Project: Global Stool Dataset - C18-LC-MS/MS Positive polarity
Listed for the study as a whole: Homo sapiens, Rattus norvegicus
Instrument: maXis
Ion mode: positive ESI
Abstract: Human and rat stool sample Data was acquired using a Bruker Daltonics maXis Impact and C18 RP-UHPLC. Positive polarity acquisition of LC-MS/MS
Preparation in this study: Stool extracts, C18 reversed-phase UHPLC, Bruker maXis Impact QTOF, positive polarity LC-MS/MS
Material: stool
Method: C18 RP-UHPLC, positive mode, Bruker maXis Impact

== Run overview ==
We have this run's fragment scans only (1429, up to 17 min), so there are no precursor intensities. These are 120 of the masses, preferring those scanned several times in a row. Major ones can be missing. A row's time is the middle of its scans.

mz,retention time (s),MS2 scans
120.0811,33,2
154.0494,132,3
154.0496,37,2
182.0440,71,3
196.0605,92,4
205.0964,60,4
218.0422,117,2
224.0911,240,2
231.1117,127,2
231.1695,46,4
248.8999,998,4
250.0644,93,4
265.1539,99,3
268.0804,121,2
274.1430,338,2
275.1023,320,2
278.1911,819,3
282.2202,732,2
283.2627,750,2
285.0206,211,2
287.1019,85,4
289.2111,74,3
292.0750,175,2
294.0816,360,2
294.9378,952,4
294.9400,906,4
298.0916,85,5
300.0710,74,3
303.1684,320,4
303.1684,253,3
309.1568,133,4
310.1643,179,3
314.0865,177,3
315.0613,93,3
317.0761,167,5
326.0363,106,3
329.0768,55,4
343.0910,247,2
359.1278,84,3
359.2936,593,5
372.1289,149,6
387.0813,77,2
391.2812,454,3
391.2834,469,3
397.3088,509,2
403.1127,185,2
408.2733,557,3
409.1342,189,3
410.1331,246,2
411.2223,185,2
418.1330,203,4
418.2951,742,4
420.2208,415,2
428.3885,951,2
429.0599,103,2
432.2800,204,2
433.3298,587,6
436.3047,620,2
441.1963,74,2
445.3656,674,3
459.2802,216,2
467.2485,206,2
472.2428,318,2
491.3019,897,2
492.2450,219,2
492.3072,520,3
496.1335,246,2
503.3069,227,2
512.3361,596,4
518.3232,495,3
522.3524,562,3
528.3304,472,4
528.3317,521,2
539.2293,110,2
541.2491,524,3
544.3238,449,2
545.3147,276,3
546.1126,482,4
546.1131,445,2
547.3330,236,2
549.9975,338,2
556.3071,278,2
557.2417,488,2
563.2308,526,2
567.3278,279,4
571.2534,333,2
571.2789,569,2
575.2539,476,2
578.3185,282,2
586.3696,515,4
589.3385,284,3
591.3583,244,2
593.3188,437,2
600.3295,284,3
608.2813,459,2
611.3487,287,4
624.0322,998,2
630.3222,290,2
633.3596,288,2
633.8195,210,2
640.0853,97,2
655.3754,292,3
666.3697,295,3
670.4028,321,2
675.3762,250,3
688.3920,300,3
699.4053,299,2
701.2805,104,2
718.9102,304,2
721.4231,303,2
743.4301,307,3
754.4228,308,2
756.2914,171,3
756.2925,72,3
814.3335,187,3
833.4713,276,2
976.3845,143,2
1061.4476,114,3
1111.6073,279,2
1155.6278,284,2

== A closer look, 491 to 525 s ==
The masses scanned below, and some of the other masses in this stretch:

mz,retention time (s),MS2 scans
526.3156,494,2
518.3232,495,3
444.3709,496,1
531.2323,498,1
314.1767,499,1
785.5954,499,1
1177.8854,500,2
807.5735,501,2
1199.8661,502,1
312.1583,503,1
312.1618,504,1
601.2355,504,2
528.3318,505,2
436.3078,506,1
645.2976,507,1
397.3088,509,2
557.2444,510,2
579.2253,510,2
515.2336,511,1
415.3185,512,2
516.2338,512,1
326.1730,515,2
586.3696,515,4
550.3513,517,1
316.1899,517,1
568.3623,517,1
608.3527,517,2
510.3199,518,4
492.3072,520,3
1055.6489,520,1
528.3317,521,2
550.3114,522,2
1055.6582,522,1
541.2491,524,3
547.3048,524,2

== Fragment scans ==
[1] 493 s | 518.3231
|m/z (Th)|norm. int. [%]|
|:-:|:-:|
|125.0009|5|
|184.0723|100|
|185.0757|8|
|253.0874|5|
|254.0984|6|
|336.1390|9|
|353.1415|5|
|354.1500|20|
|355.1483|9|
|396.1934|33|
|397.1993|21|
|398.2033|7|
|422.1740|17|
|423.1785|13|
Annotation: Likely formula C26H48NO7P ([M+H]+, ion C26H49NO7P+).

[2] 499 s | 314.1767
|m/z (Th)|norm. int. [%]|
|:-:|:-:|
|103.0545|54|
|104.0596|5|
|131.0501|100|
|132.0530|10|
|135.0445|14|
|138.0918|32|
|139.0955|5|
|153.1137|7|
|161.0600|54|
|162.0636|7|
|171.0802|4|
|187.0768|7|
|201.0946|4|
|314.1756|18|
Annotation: Ion formula C19H24NO3+; adduct and structure open. Confidence 1.00. Class: Benzodioxoles.
Fragment ions:
  103.0545 = C8H7+
  131.0501 = C9H7O+ (C10H17NO2 lost)
  135.0445 = C8H7O2+ (C11H17NO lost)
  138.0918 = C8H12NO+ (C11H12O2 lost)
  161.0600 = C10H9O2+ (C9H15NO lost)
  171.0802 = C12H11O+ (C7H13NO2 lost)
  314.1756 = C19H24NO3+ (precursor)

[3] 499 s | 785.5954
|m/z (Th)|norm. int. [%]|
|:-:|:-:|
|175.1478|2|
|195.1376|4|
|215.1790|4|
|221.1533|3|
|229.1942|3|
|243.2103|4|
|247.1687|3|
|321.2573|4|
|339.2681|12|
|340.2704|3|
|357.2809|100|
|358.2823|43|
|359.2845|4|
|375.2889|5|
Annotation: Ion formula C48H81O8+; adduct and structure open.

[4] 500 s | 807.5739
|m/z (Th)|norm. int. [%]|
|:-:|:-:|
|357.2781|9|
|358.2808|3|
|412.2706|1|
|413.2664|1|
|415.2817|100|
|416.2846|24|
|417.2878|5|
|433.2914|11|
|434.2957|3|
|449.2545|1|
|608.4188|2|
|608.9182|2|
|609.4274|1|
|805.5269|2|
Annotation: Ion formula C48H80NaO8+; adduct and structure open. Confidence 1.00. Class: Steroids and steroid derivatives.

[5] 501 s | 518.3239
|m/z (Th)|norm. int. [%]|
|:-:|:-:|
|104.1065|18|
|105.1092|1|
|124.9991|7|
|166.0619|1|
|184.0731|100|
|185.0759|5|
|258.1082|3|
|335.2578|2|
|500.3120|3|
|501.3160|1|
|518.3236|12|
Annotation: lysophosphatidylcholine; LPC 18:3; C26H48NO7P; [M+H]+. Double-bond position and branching are not determined.
Fragment ions:
  104.1065 = C5H14NO+
  124.9991 = C2H6O4P+
  518.3236 = C26H49NO7P+ (precursor)

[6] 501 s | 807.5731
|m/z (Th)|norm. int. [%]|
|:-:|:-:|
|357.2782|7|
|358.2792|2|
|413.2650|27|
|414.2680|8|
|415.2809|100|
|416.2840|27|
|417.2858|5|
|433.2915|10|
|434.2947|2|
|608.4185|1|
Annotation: Ion formula C48H80NaO8+; adduct and structure open. Confidence 1.00. Class: Steroids and steroid derivatives.

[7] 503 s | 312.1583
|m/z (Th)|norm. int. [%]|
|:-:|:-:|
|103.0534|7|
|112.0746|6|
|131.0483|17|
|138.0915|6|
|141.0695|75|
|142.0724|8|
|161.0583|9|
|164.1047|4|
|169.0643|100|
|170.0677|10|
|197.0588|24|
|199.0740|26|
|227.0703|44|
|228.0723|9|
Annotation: Ion formula C19H22NO3+; adduct and structure open. Confidence 1.00. Class: Benzodioxoles.
Fragment ions:
  103.0534 = C8H7+
  112.0746 = C6H10NO+
  131.0483 = C9H7O+ (C10H15NO2 lost)
  138.0915 = C8H12NO+ (C11H10O2 lost)
  141.0695 = C11H9+ (C8H13NO3 lost)
  161.0583 = C10H9O2+ (C9H13NO lost)
  164.1047 = C10H14NO+ (C9H8O2 lost)
  169.0643 = C12H9O+ (C7H13NO2 lost)
  197.0588 = C13H9O2+ (C6H13NO lost)
  199.0740 = C13H11O2+ (C6H11NO lost)
  227.0703 = C14H11O3+ (C5H11N lost)

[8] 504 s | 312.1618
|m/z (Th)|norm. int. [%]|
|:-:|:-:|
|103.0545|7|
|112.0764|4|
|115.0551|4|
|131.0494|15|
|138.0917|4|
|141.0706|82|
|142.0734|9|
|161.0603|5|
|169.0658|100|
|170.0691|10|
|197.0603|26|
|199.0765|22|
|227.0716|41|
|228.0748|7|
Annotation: Tentative composition C16H26NO3S+. Confidence 0.63.
Fragment ions:
  103.0545 = C8H7+
  115.0551 = C9H7+
  131.0494 = C9H7O+
  138.0917 = C8H12NO+ (C8H14O2S lost)
  141.0706 = C11H9+
  161.0603 = C10H9O2+
  169.0658 = C9H13OS+ (C7H13NO2 lost)
  197.0603 = C10H13O2S+ (C6H13NO lost)
  199.0765 = C10H15O2S+ (C6H11NO lost)
  227.0716 = C11H15O3S+ (C5H11N lost)

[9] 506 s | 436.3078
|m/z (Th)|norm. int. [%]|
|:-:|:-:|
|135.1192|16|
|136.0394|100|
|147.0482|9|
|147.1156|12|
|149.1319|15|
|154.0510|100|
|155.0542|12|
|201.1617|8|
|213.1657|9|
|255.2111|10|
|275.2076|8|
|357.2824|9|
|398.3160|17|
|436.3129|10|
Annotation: Tentative composition C25H42NO5+. A better scan would help confirm this.

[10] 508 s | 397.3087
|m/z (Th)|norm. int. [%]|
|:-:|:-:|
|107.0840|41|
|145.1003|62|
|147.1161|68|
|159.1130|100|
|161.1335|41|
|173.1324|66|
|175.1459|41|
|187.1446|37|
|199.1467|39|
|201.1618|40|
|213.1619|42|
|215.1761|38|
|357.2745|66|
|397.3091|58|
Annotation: Ion formula C27H41O2+; adduct and structure open. A better scan would help confirm this. Confidence 0.96.
Fragment ions:
  107.0840 = C8H11+
  145.1003 = C11H13+
  147.1161 = C11H15+
  173.1324 = C13H17+
  175.1459 = C13H19+
  199.1467 = C15H19+ (C12H22O2 lost)
  201.1618 = C15H21+ (C12H20O2 lost)
  213.1619 = C16H21+ (C11H20O2 lost)
  215.1761 = C16H23+ (C11H18O2 lost)
  357.2745 = C24H37O2+ (C3H4 lost)
  397.3091 = C27H41O2+ (precursor)

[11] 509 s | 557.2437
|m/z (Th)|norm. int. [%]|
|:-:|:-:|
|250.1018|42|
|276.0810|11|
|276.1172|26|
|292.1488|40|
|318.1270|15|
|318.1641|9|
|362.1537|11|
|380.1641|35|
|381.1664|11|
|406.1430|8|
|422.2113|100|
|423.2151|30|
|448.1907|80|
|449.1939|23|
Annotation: Tentatively O-Hydroxyatorvastatin lactone, CC(C)c1c(C(=O)Nc2ccccc2O)c(-c2ccccc2)c(-c2ccc(F)cc2)n1CCC1CC(O)CC(=O)O1 or a related isomer (C33H33FN2O5, [M+H]+). Confidence 0.51. Class: Pyrroles.
Fragment ions:
  250.1018 = C17H13FN+
  276.1172 = C19H15FN+
  292.1488 = C20H19FN+
  318.1641 = C22H21FN+
Possible structures for C33H33FN2O5 [M+H]+ (probability):
  O-Hydroxyatorvastatin lactone, CC(C)c1c(C(=O)Nc2ccccc2O)c(-c2ccccc2)c(-c2ccc(F)cc2)n1CCC1CC(O)CC(=O)O1, p=0.19
  P-Hydroxyatorvastatin lactone, CC(C)c1c(C(=O)Nc2ccc(O)cc2)c(-c2ccccc2)c(-c2ccc(F)cc2)n1CCC1CC(O)CC(=O)O1, p=0.09
  none of these, p=0.72

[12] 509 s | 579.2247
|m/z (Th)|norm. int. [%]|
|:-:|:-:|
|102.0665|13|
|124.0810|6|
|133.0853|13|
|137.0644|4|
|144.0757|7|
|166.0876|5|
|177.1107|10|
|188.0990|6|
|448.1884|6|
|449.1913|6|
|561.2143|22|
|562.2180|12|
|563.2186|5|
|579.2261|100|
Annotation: Comes out with scan 11, and together they fit one molecule, C33H33FN2O5, as [M+H]+ there and [M+Na]+ here. So this ion is probably C33H33FN2NaO5+.
Fragment ions:
  166.0876 = C6H13FNO3+
  449.1913 = C31H26FO2+ (C2H7N2NaO3 lost)
  561.2143 = C33H31FN2NaO4+ (H2O lost)
  579.2261 = C33H33FN2NaO5+ (precursor)

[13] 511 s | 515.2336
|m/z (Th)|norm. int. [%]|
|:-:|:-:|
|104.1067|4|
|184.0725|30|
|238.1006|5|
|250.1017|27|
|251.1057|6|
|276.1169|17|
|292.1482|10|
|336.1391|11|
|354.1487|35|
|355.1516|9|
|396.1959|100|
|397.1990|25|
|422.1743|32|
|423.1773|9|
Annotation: [M+H]+ of C31H31FN2O4; best candidate, uncertain: CC(C)c1c(C(=O)Nc2ccccc2)c(-c2ccccc2)c(-c2ccc(F)cc2)n1CCC(O)CC(=O)O. Confidence 0.70. Class: Pyrroles.
Fragment ions:
  104.1067 = C5H14NO+
  238.1006 = C16H13FN+
  250.1017 = C17H13FN+
  276.1169 = C19H15FN+
  292.1482 = C20H19FN+
Possible structures for C31H31FN2O4 [M+H]+ (probability):
  CC(C)c1c(C(=O)Nc2ccccc2)c(-c2ccccc2)c(-c2ccc(F)cc2)n1CCC(O)CC(=O)O, p=0.70
  none of these, p=0.30

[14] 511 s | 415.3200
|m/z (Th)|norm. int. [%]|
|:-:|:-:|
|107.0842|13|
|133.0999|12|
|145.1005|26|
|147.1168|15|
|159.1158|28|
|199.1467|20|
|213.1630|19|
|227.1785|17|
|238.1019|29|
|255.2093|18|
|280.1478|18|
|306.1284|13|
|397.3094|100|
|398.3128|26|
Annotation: [M+H-2H2O]+, C27H46O5, OC1CC2CC(O)CCC2(C)C2CC(O)C3(C)C(C(C)CCCC(C)C(=O)O)CCC3C12, trihydroxycholestanoic acid [level 2]. Belongs to Lipids and lipid-like molecules > Steroids and steroid derivatives.
Fragment ions:
  107.0842 = C8H11+
  133.0999 = C10H13+
  145.1005 = C11H13+
  147.1168 = C11H15+
  159.1158 = C12H15+
  199.1467 = C15H19+
  213.1630 = C16H21+
  227.1785 = C17H23+ (C10H20O3 lost)
  255.2093 = C19H27+ (C8H16O3 lost)
  397.3094 = C27H41O2+ (H2O lost)

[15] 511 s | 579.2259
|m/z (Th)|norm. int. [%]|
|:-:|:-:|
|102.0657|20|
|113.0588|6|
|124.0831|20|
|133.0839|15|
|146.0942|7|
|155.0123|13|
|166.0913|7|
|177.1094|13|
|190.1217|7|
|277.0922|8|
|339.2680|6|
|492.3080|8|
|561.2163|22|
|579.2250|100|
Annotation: Appears at about the same time as scan 11, and together they fit one molecule, C33H33FN2O5, as [M+H]+ there and [M+Na]+ here. That would make the ion C33H33FN2NaO5+.
Fragment ions:
  113.0588 = C6H9O2+
  561.2163 = C33H31FN2NaO4+ (H2O lost)
  579.2250 = C33H33FN2NaO5+ (precursor)

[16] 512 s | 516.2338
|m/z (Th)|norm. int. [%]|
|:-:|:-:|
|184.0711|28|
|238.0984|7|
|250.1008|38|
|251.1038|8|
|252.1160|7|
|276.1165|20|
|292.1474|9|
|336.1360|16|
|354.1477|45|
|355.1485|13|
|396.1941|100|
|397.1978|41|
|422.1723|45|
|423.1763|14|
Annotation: [M+H]+ of C31H31FN2O4; best candidate, uncertain: CC(C)c1c(C(=O)Nc2ccccc2)c(-c2ccccc2)c(-c2ccc(F)cc2)n1CCC(O)CC(=O)O. Confidence 0.57. Class: Pyrroles. What was isolated is the M+1 isotope of that ion.

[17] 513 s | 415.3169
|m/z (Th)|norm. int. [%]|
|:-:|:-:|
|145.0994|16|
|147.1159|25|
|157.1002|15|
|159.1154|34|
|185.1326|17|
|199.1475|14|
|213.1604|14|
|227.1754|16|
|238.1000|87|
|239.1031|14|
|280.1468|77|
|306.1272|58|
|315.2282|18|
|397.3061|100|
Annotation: Tentative composition C27H43O3+. Confidence 0.74.
Fragment ions:
  145.0994 = C11H13+
  147.1159 = C11H15+
  157.1002 = C12H13+
  159.1154 = C12H15+
  185.1326 = C14H17+
  199.1475 = C15H19+
  213.1604 = C16H21+
  315.2282 = C21H31O2+ (C6H12O lost)
  397.3061 = C27H41O2+ (H2O lost)

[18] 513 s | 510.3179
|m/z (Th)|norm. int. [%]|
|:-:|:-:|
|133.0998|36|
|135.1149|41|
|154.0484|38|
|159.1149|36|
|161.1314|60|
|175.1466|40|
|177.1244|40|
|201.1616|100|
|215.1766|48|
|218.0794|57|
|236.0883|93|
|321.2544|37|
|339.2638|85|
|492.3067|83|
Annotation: Tentative composition C31H44NO5+. Confidence 0.70.
Fragment ions:
  133.0998 = C10H13+
  135.1149 = C10H15+
  154.0484 = C7H8NO3+
  159.1149 = C12H15+
  161.1314 = C12H17+
  175.1466 = C13H19+
  201.1616 = C15H21+
  215.1766 = C16H23+
  218.0794 = C12H12NO3+
  236.0883 = C12H14NO4+
  321.2544 = C24H33+ (C7H11NO5 lost)
  339.2638 = C24H35O+ (C7H9NO4 lost)
  492.3067 = C31H42NO4+ (H2O lost)
Possible structures for C31H45NO6 [M+H-H2O]+ (probability):
  CC(CCC(=O)Nc1ccc(O)c(C(=O)O)c1)C1CCC2C3CCC4CC(O)CCC4(C)C3CC(O)C12C (in silico), p=0.20
  none of these, p=0.80

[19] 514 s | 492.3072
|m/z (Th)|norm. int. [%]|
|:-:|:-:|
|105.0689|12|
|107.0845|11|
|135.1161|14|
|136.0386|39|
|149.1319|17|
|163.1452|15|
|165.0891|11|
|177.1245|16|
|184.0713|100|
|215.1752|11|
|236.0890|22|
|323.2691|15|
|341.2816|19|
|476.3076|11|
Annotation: Level 3: LPC 16:2 | C24H46NO7P | [M+H]+.
Fragment ions:
  105.0689 = C8H9+
  107.0845 = C8H11+
  135.1161 = C10H15+
  136.0386 = C7H6NO2+
  149.1319 = C11H17+
  165.0891 = C10H13O2+
  184.0713 = C5H15NO4P+
  236.0890 = C12H14NO4+
  323.2691 = C17H40O3P+ (C7H7NO4 lost)

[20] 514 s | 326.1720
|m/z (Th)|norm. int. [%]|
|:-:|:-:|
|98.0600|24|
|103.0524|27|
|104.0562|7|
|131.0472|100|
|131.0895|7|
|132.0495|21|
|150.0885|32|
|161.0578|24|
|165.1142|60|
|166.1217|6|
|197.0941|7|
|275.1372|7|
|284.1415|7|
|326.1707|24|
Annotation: [M+H]+ of C20H23NO3; best candidate, uncertain: O=C(C=CC=CCCC=Cc1ccc2c(c1)OCO2)N1CCCC1. Confidence 0.59. Class: Benzodioxoles.
Fragment ions:
  98.0600 = C5H8NO+
  103.0524 = C8H7+
  131.0472 = C9H7O+ (C11H17NO2 lost)
  161.0578 = C10H9O2+ (C10H15NO lost)
  166.1217 = C10H16NO+ (C10H8O2 lost)
  197.0941 = C14H13O+ (C6H11NO2 lost)
  326.1707 = C20H24NO3+ (precursor)
Possible structures for C20H23NO3 [M+H]+ (probability):
  O=C(C=CC=CCCC=Cc1ccc2c(c1)OCO2)N1CCCC1, p=0.59
  none of these, p=0.41

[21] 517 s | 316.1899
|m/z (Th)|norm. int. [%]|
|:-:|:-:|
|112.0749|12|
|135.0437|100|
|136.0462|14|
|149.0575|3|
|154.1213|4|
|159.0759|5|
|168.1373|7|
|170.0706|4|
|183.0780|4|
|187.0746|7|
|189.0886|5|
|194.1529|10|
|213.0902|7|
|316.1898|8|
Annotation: Likely piperettine, O=C(CCCCC=Cc1ccc2c(c1)OCO2)N1CCCCC1 (C19H25NO3, [M+H]+). Confidence 0.76. Class: Benzodioxoles.
Fragment ions:
  112.0749 = C6H10NO+ (*C(=O)N1CCCCC1)
  135.0437 = C8H7O2+ (C11H19NO lost)
  168.1373 = C10H18NO+ (*CCCCC(=O)N1CCCCC1)
  187.0746 = C12H11O2+ (C7H15NO lost)
  189.0886 = C12H13O2+ (*CCCC=Cc1ccc2c(c1)OCO2)
  194.1529 = C12H20NO+ (*C=CCCCCC(=O)N1CCCCC1)
  213.0902 = C14H13O2+ (C5H13NO lost)
  316.1898 = C19H26NO3+ (precursor)
Possible structures for C19H25NO3 [M+H]+ (probability):
  piperettine, O=C(CCCCC=Cc1ccc2c(c1)OCO2)N1CCCCC1, p=0.76
  none of these, p=0.24

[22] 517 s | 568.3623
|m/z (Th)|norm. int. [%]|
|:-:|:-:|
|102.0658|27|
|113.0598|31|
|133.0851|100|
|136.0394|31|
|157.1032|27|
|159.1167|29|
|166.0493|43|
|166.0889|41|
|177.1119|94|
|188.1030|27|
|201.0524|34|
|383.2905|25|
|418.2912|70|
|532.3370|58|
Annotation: Neutral losses: 2 H2O to 532.3370. Small ions: 159.1167 C12H15+. No confident formula. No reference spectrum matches.

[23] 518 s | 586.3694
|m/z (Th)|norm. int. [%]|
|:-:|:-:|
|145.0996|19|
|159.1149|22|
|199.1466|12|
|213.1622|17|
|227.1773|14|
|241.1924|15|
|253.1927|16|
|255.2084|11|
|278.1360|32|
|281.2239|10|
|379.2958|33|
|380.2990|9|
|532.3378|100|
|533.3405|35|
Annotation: Neutral losses: 3 H2O to 532.3378. Ranked ion formulas (unconfirmed): C34H52NO7+, score 0.19. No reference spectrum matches.

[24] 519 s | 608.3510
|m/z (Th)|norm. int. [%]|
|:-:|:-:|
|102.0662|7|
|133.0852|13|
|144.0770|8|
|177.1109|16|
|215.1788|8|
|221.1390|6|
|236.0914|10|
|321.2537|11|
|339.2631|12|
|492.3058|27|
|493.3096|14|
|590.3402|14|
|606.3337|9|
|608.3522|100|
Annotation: Neutral losses: H2O to 590.3402. Ranked ion formulas (unconfirmed): C31H50N3O9+, score 0.39. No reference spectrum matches.

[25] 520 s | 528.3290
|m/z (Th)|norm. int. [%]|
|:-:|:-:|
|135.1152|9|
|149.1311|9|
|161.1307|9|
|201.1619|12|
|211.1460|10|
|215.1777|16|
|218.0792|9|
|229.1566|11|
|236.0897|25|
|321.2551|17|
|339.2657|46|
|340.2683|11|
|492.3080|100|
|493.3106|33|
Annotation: Ion formula C31H46NO6+; adduct and structure open. Confidence 0.98. Class: Steroids and steroid derivatives.
Fragment ions:
  135.1152 = C10H15+
  149.1311 = C11H17+
  161.1307 = C12H17+
  201.1619 = C15H21+
  211.1460 = C16H19+
  215.1777 = C16H23+
  218.0792 = C12H12NO3+
  229.1566 = C16H21O+
  236.0897 = C12H14NO4+
  321.2551 = C24H33+
  339.2657 = C24H35O+ (C7H11NO5 lost)
  492.3080 = C31H42NO4+ (2 H2O lost)

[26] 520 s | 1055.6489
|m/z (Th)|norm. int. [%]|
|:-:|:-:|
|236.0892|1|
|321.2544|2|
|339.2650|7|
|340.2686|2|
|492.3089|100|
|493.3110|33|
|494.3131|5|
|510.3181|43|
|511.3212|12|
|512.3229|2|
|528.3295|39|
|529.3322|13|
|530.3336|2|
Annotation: Ion formula C62H91N2O12+; adduct and structure open. Confidence 0.92.

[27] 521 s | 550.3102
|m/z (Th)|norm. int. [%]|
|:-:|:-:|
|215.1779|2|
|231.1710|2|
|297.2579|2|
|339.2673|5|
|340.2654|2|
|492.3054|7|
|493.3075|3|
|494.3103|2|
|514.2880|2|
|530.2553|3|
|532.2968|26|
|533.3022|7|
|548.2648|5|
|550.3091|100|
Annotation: Likely formula C31H45NO6 ([M+Na]+, ion C31H45NNaO6+). Confidence 0.94. Class: Steroids and steroid derivatives.
Fragment ions:
  297.2579 = C22H33+
  532.2968 = C31H43NNaO5+ (H2O lost)
  550.3091 = C31H45NNaO6+ (precursor)
Possible structures for C31H45NO6 [M+Na]+ (probability):
  CC(CCC(=O)Nc1ccc(O)c(C(=O)O)c1)C1CCC2C3CCC4CC(O)CCC4(C)C3CC(O)C12C (in silico), p=0.15
  CC(CCC(=O)Nc1ccc(O)c(C(=O)O)c1)C1CCC2C3C(O)CC4CC(O)CCC4(C)C3CCC12C, p=0.05
  none of these, p=0.80

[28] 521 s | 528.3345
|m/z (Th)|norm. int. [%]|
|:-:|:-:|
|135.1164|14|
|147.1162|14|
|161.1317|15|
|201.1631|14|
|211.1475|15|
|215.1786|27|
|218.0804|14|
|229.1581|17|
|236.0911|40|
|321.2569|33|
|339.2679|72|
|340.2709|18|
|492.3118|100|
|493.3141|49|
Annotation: Comes out with scan 27, and the two masses fit one molecule, C31H45NO6, as [M+Na]+ there and [M+H]+ here. The ion is then C31H46NO6+.
Fragment ions:
  135.1164 = C10H15+
  147.1162 = C11H15+
  161.1317 = C12H17+
  201.1631 = C15H21+
  211.1475 = C16H19+
  215.1786 = C16H23+
  218.0804 = C12H12NO3+
  229.1581 = C16H21O+
  236.0911 = C12H14NO4+
  321.2569 = C24H33+
  339.2679 = C24H35O+ (C7H11NO5 lost)
  492.3118 = C31H42NO4+ (2 H2O lost)

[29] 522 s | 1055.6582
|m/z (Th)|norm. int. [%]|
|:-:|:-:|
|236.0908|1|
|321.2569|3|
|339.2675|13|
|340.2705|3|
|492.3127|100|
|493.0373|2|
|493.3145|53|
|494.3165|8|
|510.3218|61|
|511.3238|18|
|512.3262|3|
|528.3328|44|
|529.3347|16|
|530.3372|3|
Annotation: Elutes with scan 27, and the two masses fit one molecule, C31H45NO6, as [M+Na]+ there and [2M+H]+ here. That would make the ion C62H91N2O12+.
Fragment ions:
  339.2675 = C24H35O+

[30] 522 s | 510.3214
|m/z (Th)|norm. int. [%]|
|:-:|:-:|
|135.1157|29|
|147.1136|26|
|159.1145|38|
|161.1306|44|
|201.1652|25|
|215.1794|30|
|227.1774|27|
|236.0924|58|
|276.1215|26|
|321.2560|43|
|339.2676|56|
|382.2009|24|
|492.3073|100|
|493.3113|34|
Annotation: Ion formula C31H44NO5+; adduct and structure open. Confidence 0.92. Class: Steroids and steroid derivatives.
Fragment ions:
  135.1157 = C10H15+
  159.1145 = C12H15+
  161.1306 = C12H17+
  215.1794 = C16H23+
  227.1774 = C17H23+
  236.0924 = C12H14NO4+
  276.1215 = C15H18NO4+
  321.2560 = C24H33+ (C7H11NO5 lost)
  339.2676 = C24H35O+ (C7H9NO4 lost)
  382.2009 = C23H28NO4+ (C8H16O lost)
  492.3073 = C31H42NO4+ (H2O lost)

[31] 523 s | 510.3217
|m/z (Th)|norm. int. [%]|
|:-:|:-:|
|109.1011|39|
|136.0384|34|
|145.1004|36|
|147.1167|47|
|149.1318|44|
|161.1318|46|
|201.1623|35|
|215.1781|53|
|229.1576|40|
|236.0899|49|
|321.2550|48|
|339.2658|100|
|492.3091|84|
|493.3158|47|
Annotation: Tentative composition C31H44NO5+. Confidence 0.70.
Fragment ions:
  109.1011 = C8H13+
  136.0384 = C7H6NO2+
  145.1004 = C11H13+
  147.1167 = C11H15+
  149.1318 = C11H17+
  161.1318 = C12H17+
  201.1623 = C15H21+
  215.1781 = C16H23+
  229.1576 = C16H21O+
  236.0899 = C12H14NO4+
  321.2550 = C24H33+ (C7H11NO5 lost)
  339.2658 = C24H35O+ (C7H9NO4 lost)
  492.3091 = C31H42NO4+ (H2O lost)

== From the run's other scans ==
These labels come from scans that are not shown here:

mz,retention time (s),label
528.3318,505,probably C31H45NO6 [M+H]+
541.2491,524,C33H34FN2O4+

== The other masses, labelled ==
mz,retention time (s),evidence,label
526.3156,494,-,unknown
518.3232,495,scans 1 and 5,"LPC 18:3, C26H48NO7P [M+H]+"
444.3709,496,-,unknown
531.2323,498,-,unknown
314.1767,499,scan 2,C19H24NO3+
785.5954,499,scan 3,probably C48H81O8+
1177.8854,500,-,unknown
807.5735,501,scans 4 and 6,C48H80NaO8+
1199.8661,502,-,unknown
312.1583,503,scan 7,C19H22NO3+
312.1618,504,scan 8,tentatively C16H26NO3S+
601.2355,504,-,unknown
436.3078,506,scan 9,tentatively C25H42NO5+
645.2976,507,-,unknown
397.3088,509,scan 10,probably C27H41O2+
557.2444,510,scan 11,"tentatively O-Hydroxyatorvastatin lactone or an isomer, C33H33FN2O5 [M+H]+"
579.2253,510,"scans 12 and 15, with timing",probably [M+Na]+ of the molecule that gives 557.2444 (tentatively O-Hydroxyatorvastatin lactone or an isomer)
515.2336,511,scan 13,"tentatively CC(C)c1c(C(=O)Nc2ccccc2)c(-c2ccccc2)c(-c2ccc(F)cc2)n1CCC(O)CC(=O)O, C31H31FN2O4 [M+H]+"
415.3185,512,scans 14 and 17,"putatively trihydroxycholestanoic acid, C27H46O5 [M+H-2H2O]+"
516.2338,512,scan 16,perhaps an isotope peak of C31H32FN2O4+
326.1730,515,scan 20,"tentatively O=C(C=CC=CCCC=Cc1ccc2c(c1)OCO2)N1CCCC1, C20H23NO3 [M+H]+"
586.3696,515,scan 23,unknown
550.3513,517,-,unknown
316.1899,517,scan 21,"likely piperettine, C19H25NO3 [M+H]+"
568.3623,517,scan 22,unknown
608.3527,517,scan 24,unknown
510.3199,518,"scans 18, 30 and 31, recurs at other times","tentatively C31H44NO5+ (perhaps background, or a peak's tail)"
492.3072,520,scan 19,"LPC 16:2, C24H46NO7P [M+H]+"
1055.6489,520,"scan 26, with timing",probably [2M+H]+ of the molecule that gives 550.3114 (C31H45NO6)
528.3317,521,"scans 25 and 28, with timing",probably [M+H]+ of the molecule that gives 550.3114 (C31H45NO6)
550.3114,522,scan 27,probably C31H45NO6 [M+Na]+
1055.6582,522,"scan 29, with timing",probably [2M+H]+ of the molecule that gives 550.3114 (C31H45NO6)
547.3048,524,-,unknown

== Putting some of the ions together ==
- At 510 s, 2 masses probably come from one molecule, tentatively O-Hydroxyatorvastatin lactone or an isomer (C33H33FN2O5): 557.2444 [M+H]+ and 579.2253 [M+Na]+.
- At 522 s, 4 masses probably come from one molecule, C31H45NO6: 550.3114 [M+Na]+, 528.3317 [M+H]+, 1055.6489 [2M+H]+ and 1055.6582 [2M+H]+.